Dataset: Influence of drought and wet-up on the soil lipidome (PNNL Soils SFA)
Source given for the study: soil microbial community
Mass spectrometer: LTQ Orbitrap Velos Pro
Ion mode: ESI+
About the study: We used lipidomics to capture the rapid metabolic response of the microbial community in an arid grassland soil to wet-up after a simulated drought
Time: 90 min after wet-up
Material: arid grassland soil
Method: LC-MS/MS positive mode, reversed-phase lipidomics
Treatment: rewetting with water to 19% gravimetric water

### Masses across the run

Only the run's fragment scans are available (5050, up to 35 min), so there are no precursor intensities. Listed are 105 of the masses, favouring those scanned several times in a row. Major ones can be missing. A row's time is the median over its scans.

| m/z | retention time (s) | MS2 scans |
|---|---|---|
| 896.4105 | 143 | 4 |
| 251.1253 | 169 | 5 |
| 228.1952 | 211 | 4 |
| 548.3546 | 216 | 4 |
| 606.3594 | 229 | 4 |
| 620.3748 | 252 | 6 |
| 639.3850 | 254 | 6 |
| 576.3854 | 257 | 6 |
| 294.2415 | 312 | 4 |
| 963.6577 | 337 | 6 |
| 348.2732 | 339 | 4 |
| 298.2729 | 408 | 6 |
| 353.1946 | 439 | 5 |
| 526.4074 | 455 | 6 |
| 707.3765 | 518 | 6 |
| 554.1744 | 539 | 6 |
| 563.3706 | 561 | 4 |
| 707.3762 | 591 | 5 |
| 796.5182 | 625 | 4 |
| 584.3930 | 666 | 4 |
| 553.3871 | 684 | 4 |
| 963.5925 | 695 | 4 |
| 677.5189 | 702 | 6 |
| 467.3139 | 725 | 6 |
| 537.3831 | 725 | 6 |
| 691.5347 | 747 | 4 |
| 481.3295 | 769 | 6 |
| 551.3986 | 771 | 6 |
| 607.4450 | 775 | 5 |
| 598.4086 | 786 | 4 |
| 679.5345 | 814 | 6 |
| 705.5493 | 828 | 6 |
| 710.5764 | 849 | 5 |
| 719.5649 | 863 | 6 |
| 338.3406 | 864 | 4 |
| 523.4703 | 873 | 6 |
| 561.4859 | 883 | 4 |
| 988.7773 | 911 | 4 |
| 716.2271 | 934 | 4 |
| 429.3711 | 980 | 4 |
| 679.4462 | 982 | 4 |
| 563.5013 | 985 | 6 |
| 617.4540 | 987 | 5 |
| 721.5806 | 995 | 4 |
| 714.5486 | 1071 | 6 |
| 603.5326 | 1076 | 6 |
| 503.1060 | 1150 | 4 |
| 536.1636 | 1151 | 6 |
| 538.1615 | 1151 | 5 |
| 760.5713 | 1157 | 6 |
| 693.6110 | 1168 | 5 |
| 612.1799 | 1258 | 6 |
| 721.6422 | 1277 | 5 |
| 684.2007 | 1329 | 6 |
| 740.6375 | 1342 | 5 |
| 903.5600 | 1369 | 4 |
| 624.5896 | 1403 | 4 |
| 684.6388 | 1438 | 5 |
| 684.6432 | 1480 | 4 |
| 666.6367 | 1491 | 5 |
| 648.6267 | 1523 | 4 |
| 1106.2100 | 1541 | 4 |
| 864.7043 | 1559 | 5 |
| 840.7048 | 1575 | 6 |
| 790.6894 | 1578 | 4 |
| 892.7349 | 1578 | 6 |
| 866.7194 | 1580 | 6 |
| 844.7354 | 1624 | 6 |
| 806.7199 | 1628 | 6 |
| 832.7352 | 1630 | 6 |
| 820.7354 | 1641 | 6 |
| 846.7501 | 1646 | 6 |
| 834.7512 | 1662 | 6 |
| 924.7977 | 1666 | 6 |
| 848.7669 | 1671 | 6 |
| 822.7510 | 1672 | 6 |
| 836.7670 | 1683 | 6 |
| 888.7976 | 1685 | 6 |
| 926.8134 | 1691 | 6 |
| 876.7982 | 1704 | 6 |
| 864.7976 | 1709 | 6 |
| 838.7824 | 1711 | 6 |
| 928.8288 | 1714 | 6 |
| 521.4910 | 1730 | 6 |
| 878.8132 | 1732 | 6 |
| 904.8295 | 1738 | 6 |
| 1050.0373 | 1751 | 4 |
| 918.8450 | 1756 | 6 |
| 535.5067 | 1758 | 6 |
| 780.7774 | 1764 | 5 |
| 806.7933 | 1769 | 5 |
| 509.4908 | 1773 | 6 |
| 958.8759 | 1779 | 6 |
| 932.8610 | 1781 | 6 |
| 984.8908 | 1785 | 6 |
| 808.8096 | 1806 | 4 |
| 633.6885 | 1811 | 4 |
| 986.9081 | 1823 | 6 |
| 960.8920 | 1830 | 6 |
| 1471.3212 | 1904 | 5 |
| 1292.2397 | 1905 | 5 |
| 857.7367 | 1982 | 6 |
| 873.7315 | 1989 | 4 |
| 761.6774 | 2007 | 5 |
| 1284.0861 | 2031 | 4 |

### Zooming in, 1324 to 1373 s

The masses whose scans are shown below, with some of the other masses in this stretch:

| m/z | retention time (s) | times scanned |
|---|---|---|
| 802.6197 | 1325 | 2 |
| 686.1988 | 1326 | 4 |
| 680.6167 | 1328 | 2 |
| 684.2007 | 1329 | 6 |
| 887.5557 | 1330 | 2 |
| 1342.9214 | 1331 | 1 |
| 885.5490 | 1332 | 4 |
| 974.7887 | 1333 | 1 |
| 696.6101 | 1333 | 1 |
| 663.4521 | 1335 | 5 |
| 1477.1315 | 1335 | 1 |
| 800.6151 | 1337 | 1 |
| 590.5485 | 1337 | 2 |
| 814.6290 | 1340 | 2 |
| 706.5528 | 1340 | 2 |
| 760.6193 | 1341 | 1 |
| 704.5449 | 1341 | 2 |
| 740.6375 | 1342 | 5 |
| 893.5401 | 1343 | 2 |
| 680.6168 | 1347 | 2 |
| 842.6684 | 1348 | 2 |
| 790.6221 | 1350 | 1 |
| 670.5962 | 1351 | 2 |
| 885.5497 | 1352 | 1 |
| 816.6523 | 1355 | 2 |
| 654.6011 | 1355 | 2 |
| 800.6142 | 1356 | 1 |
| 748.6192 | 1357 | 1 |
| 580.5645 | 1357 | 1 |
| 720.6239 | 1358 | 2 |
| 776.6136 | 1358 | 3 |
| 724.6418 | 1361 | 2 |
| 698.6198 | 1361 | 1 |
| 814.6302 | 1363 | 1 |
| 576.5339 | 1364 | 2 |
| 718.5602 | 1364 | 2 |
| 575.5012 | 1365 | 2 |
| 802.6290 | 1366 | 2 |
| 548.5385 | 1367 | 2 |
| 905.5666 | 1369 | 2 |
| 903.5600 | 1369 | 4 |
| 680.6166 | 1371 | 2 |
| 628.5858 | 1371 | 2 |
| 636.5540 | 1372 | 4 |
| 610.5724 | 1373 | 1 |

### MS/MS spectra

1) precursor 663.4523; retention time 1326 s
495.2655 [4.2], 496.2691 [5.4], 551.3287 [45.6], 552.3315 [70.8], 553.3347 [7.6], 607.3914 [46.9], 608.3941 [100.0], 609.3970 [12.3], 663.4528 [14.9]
C42H64O4P+; most likely C42H63O4P as [M+H]+. No structure assigned. Confidence 0.73.
Chance of each structure for C42H63O4P [M+H]+: 45% Tris(2,4-di-tert-butylphenyl)phosphate, CC(C)(C)c1ccc(OP(=O)(Oc2ccc(C(C)(C)C)cc2C(C)(C)C)Oc2ccc(C(C)(C)C)cc2C(C)(C)C)c(C(C)(C)C)c1 | 55% something else
Peaks: m/z 495.2655 C30H40O4P+ | m/z 551.3287 C34H48O4P+ | m/z 607.3914 C38H56O4P+ loss of C4H8 | m/z 608.3941 C38H57O4P+• | m/z 663.4528 C42H64O4P+ precursor

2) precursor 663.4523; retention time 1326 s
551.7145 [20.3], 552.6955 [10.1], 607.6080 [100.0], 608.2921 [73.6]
Ion formula probably C42H64O4P+. This scan alone may not settle the call. Much of the strong signal is not assigned to this ion.

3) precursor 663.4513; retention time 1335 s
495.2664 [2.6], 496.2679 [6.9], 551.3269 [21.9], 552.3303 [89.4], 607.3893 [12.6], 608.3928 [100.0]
C42H64O4P+; most likely C42H63O4P as [M+H]+. No structure assigned.

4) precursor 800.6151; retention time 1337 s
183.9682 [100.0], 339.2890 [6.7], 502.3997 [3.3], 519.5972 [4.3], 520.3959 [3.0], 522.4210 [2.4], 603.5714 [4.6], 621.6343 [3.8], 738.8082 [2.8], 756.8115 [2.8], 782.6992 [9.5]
Ion formula probably C45H87NO8P+. This scan alone may not settle the call. Much of the strong signal is not assigned to this ion.

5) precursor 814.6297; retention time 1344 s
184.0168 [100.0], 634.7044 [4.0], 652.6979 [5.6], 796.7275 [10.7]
Ion formula probably C46H89NO8P+.

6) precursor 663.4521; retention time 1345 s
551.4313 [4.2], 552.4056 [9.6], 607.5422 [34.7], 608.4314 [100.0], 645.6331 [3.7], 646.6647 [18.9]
[M+H]+ of C42H63O4P; best candidate, uncertain: Tris(2,4-di-tert-butylphenyl)phosphate, CC(C)(C)c1ccc(OP(=O)(Oc2ccc(C(C)(C)C)cc2C(C)(C)C)Oc2ccc(C(C)(C)C)cc2C(C)(C)C)c(C(C)(C)C)c1. This scan alone may not settle the call. Confidence 0.55.
Chance of each structure for C42H63O4P [M+H]+: 55% Tris(2,4-di-tert-butylphenyl)phosphate, CC(C)(C)c1ccc(OP(=O)(Oc2ccc(C(C)(C)C)cc2C(C)(C)C)Oc2ccc(C(C)(C)C)cc2C(C)(C)C)c(C(C)(C)C)c1 | 45% something else
Peaks: m/z 608.4314 C39H61O3P+•

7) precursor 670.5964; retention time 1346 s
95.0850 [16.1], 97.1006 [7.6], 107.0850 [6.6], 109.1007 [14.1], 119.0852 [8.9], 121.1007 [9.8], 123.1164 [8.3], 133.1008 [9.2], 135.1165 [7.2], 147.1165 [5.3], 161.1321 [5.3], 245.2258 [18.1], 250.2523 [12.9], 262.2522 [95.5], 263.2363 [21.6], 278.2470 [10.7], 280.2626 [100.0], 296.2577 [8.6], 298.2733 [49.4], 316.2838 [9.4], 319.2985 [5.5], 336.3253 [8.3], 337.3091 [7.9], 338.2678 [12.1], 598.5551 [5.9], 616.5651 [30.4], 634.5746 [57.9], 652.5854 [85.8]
A weak lead: Cer 40:1;O5, C40H79NO6, [M+H]+. Confidence 0.86.
Peaks: m/z 95.0850 C7H11+ | m/z 97.1006 C7H13+ | m/z 107.0850 C8H11+ | m/z 109.1007 C8H13+ | m/z 119.0852 C9H11+ | m/z 121.1007 C9H13+ | m/z 123.1164 C9H15+ | m/z 133.1008 C10H13+ | m/z 135.1165 C10H15+ | m/z 147.1165 C11H15+ | m/z 161.1321 C12H17+ | m/z 245.2258 C18H29+ | m/z 250.2523 C17H32N+ | m/z 262.2522 C18H32N+ | m/z 263.2363 C18H31O+ | m/z 278.2470 C18H32NO+ | m/z 280.2626 C18H34NO+ | m/z 296.2577 C18H34NO2+ | m/z 298.2733 C18H36NO2+ | m/z 316.2838 C18H38NO3+ | m/z 319.2985 C22H39O+ | m/z 336.3253 C22H42NO+ | m/z 337.3091 C22H41O2+ | m/z 338.2678 C20H36NO3+ | m/z 598.5551 C40H72NO2+ | m/z 616.5651 C40H74NO3+ loss of 3 H2O | m/z 634.5746 C40H76NO4+ loss of 2 H2O | m/z 652.5854 C40H78NO5+ loss of H2O

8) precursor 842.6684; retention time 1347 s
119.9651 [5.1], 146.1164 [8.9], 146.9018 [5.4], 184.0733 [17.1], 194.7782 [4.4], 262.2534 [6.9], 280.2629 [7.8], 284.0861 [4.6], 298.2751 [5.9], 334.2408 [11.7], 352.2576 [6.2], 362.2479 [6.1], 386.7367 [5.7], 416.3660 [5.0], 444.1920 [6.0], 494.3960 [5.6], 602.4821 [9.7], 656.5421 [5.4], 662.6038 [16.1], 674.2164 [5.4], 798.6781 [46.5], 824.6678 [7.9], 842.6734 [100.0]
Precursor loses CO2 to 798.6781, C6H12O6 to 662.6038. No confident formula. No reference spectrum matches.

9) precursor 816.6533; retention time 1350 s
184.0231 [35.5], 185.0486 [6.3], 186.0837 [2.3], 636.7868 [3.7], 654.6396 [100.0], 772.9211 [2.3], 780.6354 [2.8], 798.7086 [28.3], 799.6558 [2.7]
C46H90NO10+; most likely C46H89NO10 as [M+H]+. No structure assigned. This scan alone may not settle the call. Confidence 0.81.
Peaks: m/z 184.0231 C7H6NO5+ | m/z 654.6396 C41H84NO4+

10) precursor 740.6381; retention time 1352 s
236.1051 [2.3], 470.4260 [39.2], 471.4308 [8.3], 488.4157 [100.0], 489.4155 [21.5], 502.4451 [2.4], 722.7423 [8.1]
The ion is C44H86NO7+. This scan alone may not settle the call. Much of the strong signal is not assigned to this ion.

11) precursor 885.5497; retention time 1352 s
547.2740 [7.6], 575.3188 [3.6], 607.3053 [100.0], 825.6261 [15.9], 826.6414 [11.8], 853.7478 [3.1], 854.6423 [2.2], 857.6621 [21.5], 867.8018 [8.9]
Tentatively Pheophytin-b, C=Cc1c(C)c2cc3nc(c4c5[nH]c(cc6nc(cc1[nH]2)C(C=O)=C6CC)c(C)c5C(=O)C4C(=O)OC)C(CCC(=O)OCC=C(C)CCCC(C)CCCC(C)CCCC(C)C)C3C or a related isomer (C55H72N4O6, [M+H]+). Confidence 0.61. Likely class: Tetrapyrroles and derivatives. This scan alone may not settle the call.
Peaks: m/z 607.3053 C39H43O6+

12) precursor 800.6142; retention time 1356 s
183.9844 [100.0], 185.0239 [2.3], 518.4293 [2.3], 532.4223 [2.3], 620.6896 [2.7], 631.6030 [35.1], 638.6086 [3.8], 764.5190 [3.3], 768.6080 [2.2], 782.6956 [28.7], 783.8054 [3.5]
Ion formula probably C45H87NO8P+. This scan alone may not settle the call. Much of the strong signal is not assigned to this ion.

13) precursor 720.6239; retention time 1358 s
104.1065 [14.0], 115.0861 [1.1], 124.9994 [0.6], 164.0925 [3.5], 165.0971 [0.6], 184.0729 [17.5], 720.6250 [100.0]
A weak lead: LPC O-33:0, C41H86NO6P, [M+H]+. Confidence 0.81.
Peaks: m/z 104.1065 C5H14NO+ | m/z 184.0729 C5H15NO4P+ | m/z 720.6250 C41H87NO6P+ precursor

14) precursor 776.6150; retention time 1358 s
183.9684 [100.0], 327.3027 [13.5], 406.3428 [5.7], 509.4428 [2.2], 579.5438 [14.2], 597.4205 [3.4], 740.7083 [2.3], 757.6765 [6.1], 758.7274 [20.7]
Ion formula probably C43H87NO8P+. This scan alone may not settle the call. Much of the strong signal is not assigned to this ion.

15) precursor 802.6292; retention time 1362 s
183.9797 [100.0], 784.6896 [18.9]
Probably PE 40:1, C45H88NO8P, as [M+H]+. This scan alone may not settle the call. Confidence 0.74.

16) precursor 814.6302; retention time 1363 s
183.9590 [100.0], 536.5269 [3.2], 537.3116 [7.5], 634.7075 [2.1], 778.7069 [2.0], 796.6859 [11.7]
Ion formula probably C46H89NO8P+. This scan alone may not settle the call. Much of the strong signal is not assigned to this ion.

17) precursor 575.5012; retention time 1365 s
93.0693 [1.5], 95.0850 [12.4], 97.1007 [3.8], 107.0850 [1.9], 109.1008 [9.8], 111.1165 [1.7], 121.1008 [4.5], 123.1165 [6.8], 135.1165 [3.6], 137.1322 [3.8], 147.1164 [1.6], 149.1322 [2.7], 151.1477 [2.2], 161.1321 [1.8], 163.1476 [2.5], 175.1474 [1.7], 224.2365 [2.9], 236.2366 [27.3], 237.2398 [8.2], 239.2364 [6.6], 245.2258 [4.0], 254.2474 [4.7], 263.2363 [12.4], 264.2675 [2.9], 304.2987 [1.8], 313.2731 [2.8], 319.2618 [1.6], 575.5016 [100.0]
The ion is C37H67O4+. Confidence 0.99. Likely class: Glycerolipids.
Peaks: m/z 93.0693 C7H9+ | m/z 95.0850 C7H11+ | m/z 97.1007 C7H13+ | m/z 107.0850 C8H11+ | m/z 109.1008 C8H13+ | m/z 111.1165 C8H15+ | m/z 121.1008 C9H13+ | m/z 123.1165 C9H15+ | m/z 135.1165 C10H15+ | m/z 137.1322 C10H17+ | m/z 147.1164 C11H15+ | m/z 149.1322 C11H17+ | m/z 151.1477 C11H19+ | m/z 161.1321 C12H17+ | m/z 163.1476 C12H19+ | m/z 175.1474 C13H19+ | m/z 239.2364 C16H31O+ | m/z 245.2258 C18H29+ | m/z 263.2363 C18H31O+ | m/z 313.2731 C19H37O3+ | m/z 319.2618 C21H35O2+ | m/z 575.5016 C37H67O4+ precursor

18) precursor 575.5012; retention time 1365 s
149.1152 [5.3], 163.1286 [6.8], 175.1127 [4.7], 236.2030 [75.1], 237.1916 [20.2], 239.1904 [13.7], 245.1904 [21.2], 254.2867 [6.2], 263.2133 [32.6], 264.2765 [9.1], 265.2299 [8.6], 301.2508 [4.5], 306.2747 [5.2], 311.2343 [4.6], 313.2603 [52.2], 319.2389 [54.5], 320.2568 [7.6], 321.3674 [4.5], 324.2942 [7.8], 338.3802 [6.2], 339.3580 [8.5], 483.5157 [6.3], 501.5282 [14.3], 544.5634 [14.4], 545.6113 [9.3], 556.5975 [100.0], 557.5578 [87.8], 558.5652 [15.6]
The ion is C37H67O4+. This scan alone may not settle the call. Much of the strong signal is not assigned to this ion.

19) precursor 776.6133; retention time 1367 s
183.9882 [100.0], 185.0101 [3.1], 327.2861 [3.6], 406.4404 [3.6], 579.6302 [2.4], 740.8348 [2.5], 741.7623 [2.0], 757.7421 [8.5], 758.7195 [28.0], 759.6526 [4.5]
Ion formula probably C43H87NO8P+. This scan alone may not settle the call.

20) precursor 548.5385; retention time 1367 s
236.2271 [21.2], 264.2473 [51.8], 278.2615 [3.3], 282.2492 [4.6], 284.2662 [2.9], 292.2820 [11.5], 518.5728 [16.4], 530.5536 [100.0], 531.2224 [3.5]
Ion formula probably C36H70NO2+. This scan alone may not settle the call. Much of the strong signal is not assigned to this ion.

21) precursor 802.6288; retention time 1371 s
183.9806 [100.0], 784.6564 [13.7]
Ion formula probably C45H89NO8P+.

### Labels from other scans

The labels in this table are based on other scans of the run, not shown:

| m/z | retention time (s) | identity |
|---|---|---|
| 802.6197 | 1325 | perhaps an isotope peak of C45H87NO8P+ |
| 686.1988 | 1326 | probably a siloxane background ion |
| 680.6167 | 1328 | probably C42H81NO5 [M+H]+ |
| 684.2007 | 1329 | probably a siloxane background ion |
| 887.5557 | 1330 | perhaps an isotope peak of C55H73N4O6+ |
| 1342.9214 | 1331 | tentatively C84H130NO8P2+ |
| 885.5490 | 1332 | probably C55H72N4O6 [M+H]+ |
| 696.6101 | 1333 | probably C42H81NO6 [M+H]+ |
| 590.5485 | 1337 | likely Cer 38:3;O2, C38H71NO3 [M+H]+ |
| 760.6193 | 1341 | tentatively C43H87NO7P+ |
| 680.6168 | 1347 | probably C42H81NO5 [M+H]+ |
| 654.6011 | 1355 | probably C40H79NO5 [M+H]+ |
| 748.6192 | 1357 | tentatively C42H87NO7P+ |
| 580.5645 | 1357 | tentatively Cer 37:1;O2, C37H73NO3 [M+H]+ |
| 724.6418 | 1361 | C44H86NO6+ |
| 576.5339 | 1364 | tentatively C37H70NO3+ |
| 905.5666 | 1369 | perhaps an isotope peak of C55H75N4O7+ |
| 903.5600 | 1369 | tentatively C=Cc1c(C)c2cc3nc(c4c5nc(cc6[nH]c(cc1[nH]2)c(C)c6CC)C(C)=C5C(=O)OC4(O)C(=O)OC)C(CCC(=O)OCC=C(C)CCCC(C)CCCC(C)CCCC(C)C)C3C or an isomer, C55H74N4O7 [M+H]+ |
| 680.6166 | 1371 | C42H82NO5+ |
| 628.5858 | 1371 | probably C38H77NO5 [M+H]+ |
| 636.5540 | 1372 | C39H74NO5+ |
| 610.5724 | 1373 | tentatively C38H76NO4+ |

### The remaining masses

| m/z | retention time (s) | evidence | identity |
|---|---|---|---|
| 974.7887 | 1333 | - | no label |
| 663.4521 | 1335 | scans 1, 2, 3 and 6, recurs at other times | tentatively Tris(2,4-di-tert-butylphenyl)phosphate, C42H63O4P [M+H]+, usually a lab contaminant (perhaps background, or a peak's tail) |
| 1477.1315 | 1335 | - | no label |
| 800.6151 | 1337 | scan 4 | tentatively C45H87NO8P+ (the spectrum may be mixed) |
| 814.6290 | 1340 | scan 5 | tentatively C46H89NO8P+ |
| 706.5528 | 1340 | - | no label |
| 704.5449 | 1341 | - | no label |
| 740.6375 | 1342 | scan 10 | probably C44H86NO7+ (the spectrum may be mixed) |
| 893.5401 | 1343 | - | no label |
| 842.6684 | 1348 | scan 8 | no label |
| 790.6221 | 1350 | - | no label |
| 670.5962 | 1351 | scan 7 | tentatively Cer 40:1;O5, C40H79NO6 [M+H]+ |
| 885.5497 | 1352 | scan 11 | tentatively Pheophytin-b or an isomer, C55H72N4O6 [M+H]+ |
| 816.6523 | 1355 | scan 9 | probably C46H89NO10 [M+H]+ |
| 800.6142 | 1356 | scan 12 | tentatively C45H87NO8P+ (the spectrum may be mixed) |
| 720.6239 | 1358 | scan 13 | tentatively LPC O-33:0, C41H86NO6P [M+H]+ |
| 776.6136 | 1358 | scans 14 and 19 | tentatively C43H87NO8P+ (the spectrum may be mixed) |
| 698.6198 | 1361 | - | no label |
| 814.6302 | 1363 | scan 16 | tentatively C46H89NO8P+ (the spectrum may be mixed) |
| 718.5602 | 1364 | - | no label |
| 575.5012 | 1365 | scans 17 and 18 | C37H67O4+ |
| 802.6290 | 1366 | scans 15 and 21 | likely PE 40:1, C45H88NO8P [M+H]+ |
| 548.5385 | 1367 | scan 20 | tentatively C36H70NO2+ (the spectrum may be mixed) |